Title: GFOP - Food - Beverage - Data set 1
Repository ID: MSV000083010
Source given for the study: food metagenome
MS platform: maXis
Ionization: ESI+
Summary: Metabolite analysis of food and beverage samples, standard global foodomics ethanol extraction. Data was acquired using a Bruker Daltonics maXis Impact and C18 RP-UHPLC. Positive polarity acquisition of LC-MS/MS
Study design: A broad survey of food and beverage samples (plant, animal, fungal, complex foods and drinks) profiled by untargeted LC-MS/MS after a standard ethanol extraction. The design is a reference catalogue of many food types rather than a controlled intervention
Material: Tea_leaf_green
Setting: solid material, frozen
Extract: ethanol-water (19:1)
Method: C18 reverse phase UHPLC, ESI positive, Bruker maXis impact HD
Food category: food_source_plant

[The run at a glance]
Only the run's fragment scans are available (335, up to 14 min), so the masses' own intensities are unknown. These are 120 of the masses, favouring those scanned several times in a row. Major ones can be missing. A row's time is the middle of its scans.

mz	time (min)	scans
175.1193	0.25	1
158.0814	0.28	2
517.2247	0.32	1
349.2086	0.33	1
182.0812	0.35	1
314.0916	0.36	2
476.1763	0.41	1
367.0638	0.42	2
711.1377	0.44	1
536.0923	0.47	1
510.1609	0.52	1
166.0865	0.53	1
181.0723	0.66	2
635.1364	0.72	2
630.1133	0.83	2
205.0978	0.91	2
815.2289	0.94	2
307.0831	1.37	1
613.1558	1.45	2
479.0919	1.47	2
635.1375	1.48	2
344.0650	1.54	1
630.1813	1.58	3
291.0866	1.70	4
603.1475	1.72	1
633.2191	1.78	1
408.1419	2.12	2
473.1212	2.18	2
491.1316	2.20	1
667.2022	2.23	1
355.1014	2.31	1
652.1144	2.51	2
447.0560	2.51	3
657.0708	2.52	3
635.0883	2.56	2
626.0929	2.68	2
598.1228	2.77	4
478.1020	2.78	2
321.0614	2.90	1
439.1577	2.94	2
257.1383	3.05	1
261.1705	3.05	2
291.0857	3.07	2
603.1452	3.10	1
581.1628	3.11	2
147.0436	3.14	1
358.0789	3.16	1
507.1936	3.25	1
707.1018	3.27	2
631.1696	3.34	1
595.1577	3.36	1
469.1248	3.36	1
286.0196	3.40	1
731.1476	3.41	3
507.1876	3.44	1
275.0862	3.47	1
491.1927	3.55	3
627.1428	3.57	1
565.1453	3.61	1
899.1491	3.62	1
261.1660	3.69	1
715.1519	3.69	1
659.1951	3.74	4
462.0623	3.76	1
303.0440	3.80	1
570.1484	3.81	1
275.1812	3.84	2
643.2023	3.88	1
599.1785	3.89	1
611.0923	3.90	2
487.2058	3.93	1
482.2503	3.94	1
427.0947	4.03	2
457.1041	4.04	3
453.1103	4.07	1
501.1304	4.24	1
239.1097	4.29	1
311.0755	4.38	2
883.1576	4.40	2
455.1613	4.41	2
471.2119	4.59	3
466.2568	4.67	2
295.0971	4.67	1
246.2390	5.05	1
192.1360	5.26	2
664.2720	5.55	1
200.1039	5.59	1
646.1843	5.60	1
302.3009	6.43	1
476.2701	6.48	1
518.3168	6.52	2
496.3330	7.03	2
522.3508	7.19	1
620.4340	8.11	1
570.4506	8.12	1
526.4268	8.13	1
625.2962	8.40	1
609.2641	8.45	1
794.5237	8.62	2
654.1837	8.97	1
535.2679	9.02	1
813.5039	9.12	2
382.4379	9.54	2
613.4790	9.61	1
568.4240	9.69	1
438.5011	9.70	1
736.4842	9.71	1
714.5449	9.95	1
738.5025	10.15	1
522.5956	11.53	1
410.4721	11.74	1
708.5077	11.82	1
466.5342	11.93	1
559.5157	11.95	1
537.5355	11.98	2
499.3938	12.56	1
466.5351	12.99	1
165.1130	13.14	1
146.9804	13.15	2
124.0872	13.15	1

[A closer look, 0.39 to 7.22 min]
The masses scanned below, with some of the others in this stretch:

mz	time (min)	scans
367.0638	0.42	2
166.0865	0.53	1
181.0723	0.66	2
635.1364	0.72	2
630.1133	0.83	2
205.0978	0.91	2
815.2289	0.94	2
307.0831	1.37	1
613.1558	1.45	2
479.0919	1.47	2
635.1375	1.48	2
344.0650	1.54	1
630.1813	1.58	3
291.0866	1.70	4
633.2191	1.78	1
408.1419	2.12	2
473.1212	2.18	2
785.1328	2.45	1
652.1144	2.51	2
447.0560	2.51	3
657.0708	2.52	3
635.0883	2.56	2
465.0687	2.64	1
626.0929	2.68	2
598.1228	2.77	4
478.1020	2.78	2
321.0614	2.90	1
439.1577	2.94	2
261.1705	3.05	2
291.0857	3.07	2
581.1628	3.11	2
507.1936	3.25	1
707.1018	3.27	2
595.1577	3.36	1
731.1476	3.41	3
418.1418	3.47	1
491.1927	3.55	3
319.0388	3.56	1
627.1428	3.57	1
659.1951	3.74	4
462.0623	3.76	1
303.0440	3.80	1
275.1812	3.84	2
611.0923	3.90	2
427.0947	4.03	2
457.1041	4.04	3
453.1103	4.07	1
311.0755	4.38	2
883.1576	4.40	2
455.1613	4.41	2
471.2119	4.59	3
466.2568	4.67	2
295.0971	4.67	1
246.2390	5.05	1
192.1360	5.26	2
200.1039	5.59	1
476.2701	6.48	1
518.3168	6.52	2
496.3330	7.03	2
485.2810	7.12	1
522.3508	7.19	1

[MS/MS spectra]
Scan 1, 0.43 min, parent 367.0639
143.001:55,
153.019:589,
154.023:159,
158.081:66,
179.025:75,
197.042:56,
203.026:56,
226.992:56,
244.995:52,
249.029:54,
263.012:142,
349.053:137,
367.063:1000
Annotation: Likely Theogallin, O=C(OC1CC(O)(C(=O)O)CC(O)C1O)c1cc(O)c(O)c(O)c1 (C14H16O10, [M+Na]+).
Ranked candidates for C14H16O10 [M+Na]+:
  Theogallin, O=C(OC1CC(O)(C(=O)O)CC(O)C1O)c1cc(O)c(O)c(O)c1: 0.71
  4-O-Galloylquinic acid, O=C(OC1C(O)CC(O)(C(=O)O)CC1O)c1cc(O)c(O)c(O)c1: 0.13
  O=C(O)C1(O)CC(O)C(O)C(O)(C(=O)c2cc(O)c(O)c(O)c2)C1: 0.04
  O=C(OC1(C(=O)O)CC(O)C(O)C(O)C1)c1cc(O)c(O)c(O)c1: 0.04
  something else: 0.08
Annotated peaks:
  m/z 367.063 C14H16NaO10+ precursor
  m/z 349.053 C14H14NaO9+
  m/z 244.995 C8H5O9+
  m/z 197.042 C7H10NaO5+
  m/z 153.019 C7H5O4+

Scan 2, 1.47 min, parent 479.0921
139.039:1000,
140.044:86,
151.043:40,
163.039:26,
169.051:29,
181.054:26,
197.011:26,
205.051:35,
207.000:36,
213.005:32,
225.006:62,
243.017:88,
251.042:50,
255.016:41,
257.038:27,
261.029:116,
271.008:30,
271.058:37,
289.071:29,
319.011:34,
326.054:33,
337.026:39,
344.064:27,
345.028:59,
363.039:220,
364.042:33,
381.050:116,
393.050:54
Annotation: No formula scored well. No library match.

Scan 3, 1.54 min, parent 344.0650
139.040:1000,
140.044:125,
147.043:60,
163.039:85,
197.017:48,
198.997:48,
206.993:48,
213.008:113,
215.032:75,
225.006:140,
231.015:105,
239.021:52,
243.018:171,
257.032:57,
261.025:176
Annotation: No formula scored well. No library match.

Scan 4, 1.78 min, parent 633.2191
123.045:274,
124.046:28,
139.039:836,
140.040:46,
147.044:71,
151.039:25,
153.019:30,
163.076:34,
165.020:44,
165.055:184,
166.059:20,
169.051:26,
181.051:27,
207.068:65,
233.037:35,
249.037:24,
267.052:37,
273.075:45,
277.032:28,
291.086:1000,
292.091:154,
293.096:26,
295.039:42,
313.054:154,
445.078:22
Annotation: Formula candidates: C31H37O14+ 0.52. Top candidate: [M+H]+ of C31H36O14. If C31H37O14+: fragment formulas: 313.054 C13H13O9+, 291.086 C15H15O6+, 273.075 C15H13O5+, 207.068 C11H11O4+, 165.055 C9H9O3+, 165.020 C8H5O4+, 147.044 C9H7O2+, 139.039 C7H7O3+, 123.045 C7H7O2+. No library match.

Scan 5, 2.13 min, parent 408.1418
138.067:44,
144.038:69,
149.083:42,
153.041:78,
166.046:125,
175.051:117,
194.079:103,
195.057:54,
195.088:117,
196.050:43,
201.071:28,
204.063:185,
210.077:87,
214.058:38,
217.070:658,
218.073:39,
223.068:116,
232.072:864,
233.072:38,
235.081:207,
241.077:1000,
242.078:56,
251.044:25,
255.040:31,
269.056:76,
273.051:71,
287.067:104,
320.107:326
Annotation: Formula candidates: C18H22N3O8+ 0.19; C16H27NO9P+ 0.10. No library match.

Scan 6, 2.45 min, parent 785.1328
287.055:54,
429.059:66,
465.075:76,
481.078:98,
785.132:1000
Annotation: [M+Na]+ of C37H30O18; best candidate, uncertain: epigallocatechin-(4beta->8)-epigallocatechin-3-O-gallate, O=C(OC1Cc2c(O)cc(O)c(C3c4c(O)cc(O)cc4OC(c4cc(O)c(O)c(O)c4)C3O)c2OC1c1cc(O)c(O)c(O)c1)c1cc(O)c(O)c(O)c1.
Ranked candidates for C37H30O18 [M+Na]+:
  epigallocatechin-(4beta->8)-epigallocatechin-3-O-gallate, O=C(OC1Cc2c(O)cc(O)c(C3c4c(O)cc(O)cc4OC(c4cc(O)c(O)c(O)c4)C3O)c2OC1c1cc(O)c(O)c(O)c1)c1cc(O)c(O)c(O)c1: 0.66
  something else: 0.34

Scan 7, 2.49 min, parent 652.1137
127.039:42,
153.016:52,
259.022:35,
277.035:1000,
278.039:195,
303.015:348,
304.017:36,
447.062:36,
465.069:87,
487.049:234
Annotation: Tentative: Corilagin (C27H22O18, [M+NH4]+), O=C(OC1OC2COC(=O)c3cc(O)c(O)c(O)c3-c3c(cc(O)c(O)c3O)C(=O)OC(C2O)C1O)c1cc(O)c(O)c(O)c1, or a close isomer. Belongs to Phenylpropanoids and polyketides > Tannins.
Annotated peaks:
  m/z 277.035 C13H9O7+
  m/z 259.022 C13H7O6+
  m/z 127.039 C6H7O3+

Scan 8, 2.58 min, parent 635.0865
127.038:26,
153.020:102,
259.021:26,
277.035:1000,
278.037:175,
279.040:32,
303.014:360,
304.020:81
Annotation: Elutes with scan 7, and the two masses fit one molecule, C27H22O18, as [M+NH4]+ there and [M+H]+ here. So this ion is probably C27H23O18+.
Annotated peaks:
  m/z 277.035 C13H9O7+
  m/z 153.020 C7H5O4+

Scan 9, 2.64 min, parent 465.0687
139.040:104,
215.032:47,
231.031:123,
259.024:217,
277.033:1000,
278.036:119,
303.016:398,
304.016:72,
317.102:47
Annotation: Ion C20H17O13+, likely [M+H]+ of C20H16O13; structure open. Likely class: Tannins.
Annotated peaks:
  m/z 277.033 C13H9O7+
  m/z 259.024 C13H7O6+
  m/z 231.031 C12H7O5+
  m/z 215.032 C12H7O4+
  m/z 139.040 C7H7O3+

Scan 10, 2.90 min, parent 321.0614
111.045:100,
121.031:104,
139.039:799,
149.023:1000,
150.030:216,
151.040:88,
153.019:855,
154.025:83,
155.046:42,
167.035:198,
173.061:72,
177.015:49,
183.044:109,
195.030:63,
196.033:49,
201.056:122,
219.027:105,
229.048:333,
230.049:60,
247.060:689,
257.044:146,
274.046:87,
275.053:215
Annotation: [M+H]+ of C15H12O8; best candidate, uncertain: Dihydromyricetin, O=C1c2c(O)cc(O)cc2OC(c2cc(O)c(O)c(O)c2)C1O. Likely class: Flavonoids.
Ranked candidates for C15H12O8 [M+H]+:
  Dihydromyricetin, O=C1c2c(O)cc(O)cc2OC(c2cc(O)c(O)c(O)c2)C1O: 0.65
  O=C1C(O)c2c(O)cc(O)cc2OC1c1ccc(O)c(O)c1O: 0.15
  O=C1c2c(O)cc(O)cc2OC(c2cc(O)c(O)cc2O)C1O: 0.05
  O=C1c2c(O)cc(O)cc2OC(c2c(O)cc(O)cc2O)C1O: 0.05
  something else: 0.10
Annotated peaks:
  m/z 275.053 C14H11O6+
  m/z 257.044 C14H9O5+
  m/z 247.060 C13H11O5+
  m/z 229.048 C13H9O4+
  m/z 219.027 C11H7O5+
  m/z 201.056 C12H9O3+
  m/z 195.030 C9H7O5+
  m/z 183.044 C12H7O2+
  m/z 173.061 C11H9O2+
  m/z 167.035 C8H7O4+
  m/z 153.019 C7H5O4+
  m/z 151.040 C8H7O3+
  m/z 149.023 C8H5O3+
  m/z 139.039 C7H7O3+
  m/z 111.045 C6H7O2+

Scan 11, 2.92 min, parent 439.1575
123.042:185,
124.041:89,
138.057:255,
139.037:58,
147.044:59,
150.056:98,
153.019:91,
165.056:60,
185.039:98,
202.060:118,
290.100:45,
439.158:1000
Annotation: Formula candidates: C15H28N4O9P+ 0.12. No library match.

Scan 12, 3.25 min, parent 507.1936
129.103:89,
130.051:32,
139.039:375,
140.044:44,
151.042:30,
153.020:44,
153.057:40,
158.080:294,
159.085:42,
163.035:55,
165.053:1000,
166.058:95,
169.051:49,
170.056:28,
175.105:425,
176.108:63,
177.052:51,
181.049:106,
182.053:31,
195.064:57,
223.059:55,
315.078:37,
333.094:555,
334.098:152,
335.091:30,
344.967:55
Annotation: Best ion formula, uncertain: C24H31N2O10+. A better scan would help confirm this.
Annotated peaks:
  m/z 333.094 C12H17N2O9+
  m/z 195.064 C10H11O4+
  m/z 181.049 C9H9O4+
  m/z 177.052 C5H9N2O5+
  m/z 169.051 C8H9O4+
  m/z 165.053 C9H9O3+
  m/z 163.035 C4H7N2O5+
  m/z 158.080 C7H12NO3+
  m/z 153.020 C7H5O4+
  m/z 139.039 C7H7O3+
  m/z 129.103 C6H13N2O+

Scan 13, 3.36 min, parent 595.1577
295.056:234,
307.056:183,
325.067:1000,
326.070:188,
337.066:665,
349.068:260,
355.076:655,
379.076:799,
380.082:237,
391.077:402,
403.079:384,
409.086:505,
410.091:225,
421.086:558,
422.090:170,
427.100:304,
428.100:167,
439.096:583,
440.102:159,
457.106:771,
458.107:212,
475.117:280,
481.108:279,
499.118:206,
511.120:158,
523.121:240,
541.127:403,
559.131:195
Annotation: Mass differences fit 3 H2O to 541.127. Formula candidates: C29H27N2O12+ 0.16. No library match.

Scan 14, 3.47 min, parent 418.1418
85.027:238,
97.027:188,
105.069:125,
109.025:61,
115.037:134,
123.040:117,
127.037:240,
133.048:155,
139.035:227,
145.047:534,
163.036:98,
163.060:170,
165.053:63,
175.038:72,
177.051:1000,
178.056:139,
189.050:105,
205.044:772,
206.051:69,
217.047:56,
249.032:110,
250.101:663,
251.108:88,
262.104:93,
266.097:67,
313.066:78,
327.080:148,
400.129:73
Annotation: Mass differences fit C3H9NO2 to 327.080. Formula candidates: C20H24N3O5S+ 0.43. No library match.

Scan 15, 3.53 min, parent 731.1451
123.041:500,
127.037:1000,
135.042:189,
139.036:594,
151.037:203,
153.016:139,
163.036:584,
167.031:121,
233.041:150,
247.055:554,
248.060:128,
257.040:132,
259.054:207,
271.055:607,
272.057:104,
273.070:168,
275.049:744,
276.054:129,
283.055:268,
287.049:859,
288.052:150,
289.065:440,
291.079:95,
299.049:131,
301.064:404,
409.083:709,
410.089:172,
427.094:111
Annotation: Formula candidates: C31H32NaO19+ 0.15. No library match.

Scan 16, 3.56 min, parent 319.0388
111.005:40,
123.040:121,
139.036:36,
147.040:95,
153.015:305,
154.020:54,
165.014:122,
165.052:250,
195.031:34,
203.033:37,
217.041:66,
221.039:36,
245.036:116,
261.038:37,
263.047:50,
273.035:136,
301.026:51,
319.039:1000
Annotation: Mass differences fit CH2O2 to 273.035, C2H2O3 to 245.036. Formula candidates: C9H16N2NaO5S2+ 0.09. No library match.

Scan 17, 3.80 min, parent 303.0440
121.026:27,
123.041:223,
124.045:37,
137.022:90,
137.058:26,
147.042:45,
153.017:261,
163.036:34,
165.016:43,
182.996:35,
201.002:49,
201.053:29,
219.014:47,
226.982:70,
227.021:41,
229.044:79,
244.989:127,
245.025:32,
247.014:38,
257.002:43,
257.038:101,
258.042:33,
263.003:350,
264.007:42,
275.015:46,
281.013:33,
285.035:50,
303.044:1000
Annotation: Mass differences fit H2O to 285.035, C2H4 to 275.015, CH2O2 to 257.038, C2H2O3 to 229.044. No formula scored well. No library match.

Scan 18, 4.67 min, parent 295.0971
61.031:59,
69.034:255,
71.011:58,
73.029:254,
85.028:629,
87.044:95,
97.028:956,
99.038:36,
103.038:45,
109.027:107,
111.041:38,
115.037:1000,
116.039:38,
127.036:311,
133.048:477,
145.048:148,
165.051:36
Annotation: Best ion formula, uncertain: C18H15O4+. This ion alone may not settle the call.
Annotated peaks:
  m/z 103.038 C4H7O3+
  m/z 97.028 C5H5O2+
  m/z 87.044 C4H7O2+
  m/z 85.028 C4H5O2+
  m/z 73.029 C3H5O2+
  m/z 71.011 C3H3O2+
  m/z 69.034 C4H5O+

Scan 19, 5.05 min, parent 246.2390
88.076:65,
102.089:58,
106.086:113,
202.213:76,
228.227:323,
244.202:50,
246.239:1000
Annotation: Mass differences fit H2O to 228.227. No formula scored well. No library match.

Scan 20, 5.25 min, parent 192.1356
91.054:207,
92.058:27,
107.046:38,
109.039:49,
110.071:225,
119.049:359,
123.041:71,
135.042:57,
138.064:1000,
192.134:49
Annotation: Best ion formula, uncertain: C12H18NO+. Some main peaks are unassigned, so the spectrum may be mixed.

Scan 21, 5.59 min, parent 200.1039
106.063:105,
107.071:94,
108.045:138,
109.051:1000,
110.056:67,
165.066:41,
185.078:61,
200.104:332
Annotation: Formula candidates: C8H14N3O3+ 0.55; C6H19NO4P+ 0.16. Top candidate: [M+H]+ of C8H13N3O3. If C8H14N3O3+: assigned product ions: 165.066 C8H9N2O2+, 108.045 C6H6NO+, 107.071 C4H11O3+. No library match.

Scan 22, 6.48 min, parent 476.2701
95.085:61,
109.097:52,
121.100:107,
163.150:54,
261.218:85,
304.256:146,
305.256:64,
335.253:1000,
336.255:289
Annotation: Mass differences fit C2H8NO4P to 335.253. Low-mass fragments fit 163.150 C12H19+. Formula candidates: C21H44NNaO7P+ 0.39. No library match.

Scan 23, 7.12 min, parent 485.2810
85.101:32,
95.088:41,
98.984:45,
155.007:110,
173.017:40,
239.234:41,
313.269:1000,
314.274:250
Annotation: Probably LPG 16:0, C22H45O9P, as [M+H]+.
Annotated peaks:
  m/z 98.984 H4O4P+

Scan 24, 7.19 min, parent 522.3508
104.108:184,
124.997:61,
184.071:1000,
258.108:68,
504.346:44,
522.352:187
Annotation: Ion formula C26H53NO7P+; adduct and structure open.

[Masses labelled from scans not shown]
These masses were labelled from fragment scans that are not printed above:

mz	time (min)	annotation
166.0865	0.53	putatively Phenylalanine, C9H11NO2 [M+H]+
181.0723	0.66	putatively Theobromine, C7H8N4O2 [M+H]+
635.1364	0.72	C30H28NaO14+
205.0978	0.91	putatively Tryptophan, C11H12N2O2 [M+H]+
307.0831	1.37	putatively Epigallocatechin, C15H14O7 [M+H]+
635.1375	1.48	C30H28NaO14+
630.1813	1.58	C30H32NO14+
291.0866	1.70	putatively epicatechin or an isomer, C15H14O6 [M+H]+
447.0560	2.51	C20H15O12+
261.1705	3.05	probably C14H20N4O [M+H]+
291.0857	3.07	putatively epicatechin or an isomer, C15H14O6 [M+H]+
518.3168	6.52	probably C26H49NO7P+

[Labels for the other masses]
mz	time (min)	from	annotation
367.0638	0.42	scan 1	likely Theogallin, C14H16O10 [M+Na]+
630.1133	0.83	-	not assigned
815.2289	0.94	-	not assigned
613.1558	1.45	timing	probably [2M+H]+ of the molecule that gives 307.0831 (putatively Epigallocatechin)
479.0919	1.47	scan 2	not assigned
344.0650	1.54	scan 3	not assigned
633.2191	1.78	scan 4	not assigned
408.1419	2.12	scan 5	not assigned
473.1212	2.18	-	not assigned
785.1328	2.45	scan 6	tentatively epigallocatechin-(4beta->8)-epigallocatechin-3-O-gallate, C37H30O18 [M+Na]+
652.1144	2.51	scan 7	tentatively Corilagin or an isomer, C27H22O18 [M+NH4]+
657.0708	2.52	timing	probably [M+Na]+ of the molecule that gives 652.1144 (tentatively Corilagin or an isomer)
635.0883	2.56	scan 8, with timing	probably [M+H]+ of the molecule that gives 652.1144 (tentatively Corilagin or an isomer)
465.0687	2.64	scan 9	probably C20H16O13 [M+H]+
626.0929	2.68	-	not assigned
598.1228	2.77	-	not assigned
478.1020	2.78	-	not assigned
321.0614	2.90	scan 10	tentatively Dihydromyricetin, C15H12O8 [M+H]+
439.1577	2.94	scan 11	not assigned
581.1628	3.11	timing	probably [2M+H]+ of the molecule that gives 291.0857 (putatively epicatechin or an isomer)
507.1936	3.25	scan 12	tentatively C24H31N2O10+
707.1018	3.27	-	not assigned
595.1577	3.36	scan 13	not assigned
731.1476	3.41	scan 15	not assigned
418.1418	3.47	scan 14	not assigned
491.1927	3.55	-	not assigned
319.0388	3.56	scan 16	not assigned
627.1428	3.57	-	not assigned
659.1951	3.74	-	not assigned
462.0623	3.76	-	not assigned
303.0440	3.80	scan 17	not assigned
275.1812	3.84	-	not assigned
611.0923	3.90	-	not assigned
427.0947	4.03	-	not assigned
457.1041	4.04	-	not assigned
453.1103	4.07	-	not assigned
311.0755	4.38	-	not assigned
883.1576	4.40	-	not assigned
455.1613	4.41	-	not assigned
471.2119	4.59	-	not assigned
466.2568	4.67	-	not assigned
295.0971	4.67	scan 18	tentatively C18H15O4+
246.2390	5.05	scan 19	not assigned
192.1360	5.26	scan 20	tentatively C12H18NO+ (the spectrum may be mixed)
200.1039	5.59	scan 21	not assigned
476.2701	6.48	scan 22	not assigned
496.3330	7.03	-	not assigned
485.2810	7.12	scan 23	likely LPG 16:0, C22H45O9P [M+H]+
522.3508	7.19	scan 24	probably C26H53NO7P+

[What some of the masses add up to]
- At 1.37 min, 2 masses probably come from one molecule, putatively Epigallocatechin (C15H14O7): 307.0831 [M+H]+ and 613.1558 [2M+H]+.
- At 2.51 min, 3 masses probably come from one molecule, tentatively Corilagin or an isomer (C27H22O18): 652.1144 [M+NH4]+, 635.0883 [M+H]+ and 657.0708 [M+Na]+.
- At 3.07 min, 2 masses probably come from one molecule, putatively epicatechin or an isomer (C15H14O6): 291.0857 [M+H]+ and 581.1628 [2M+H]+.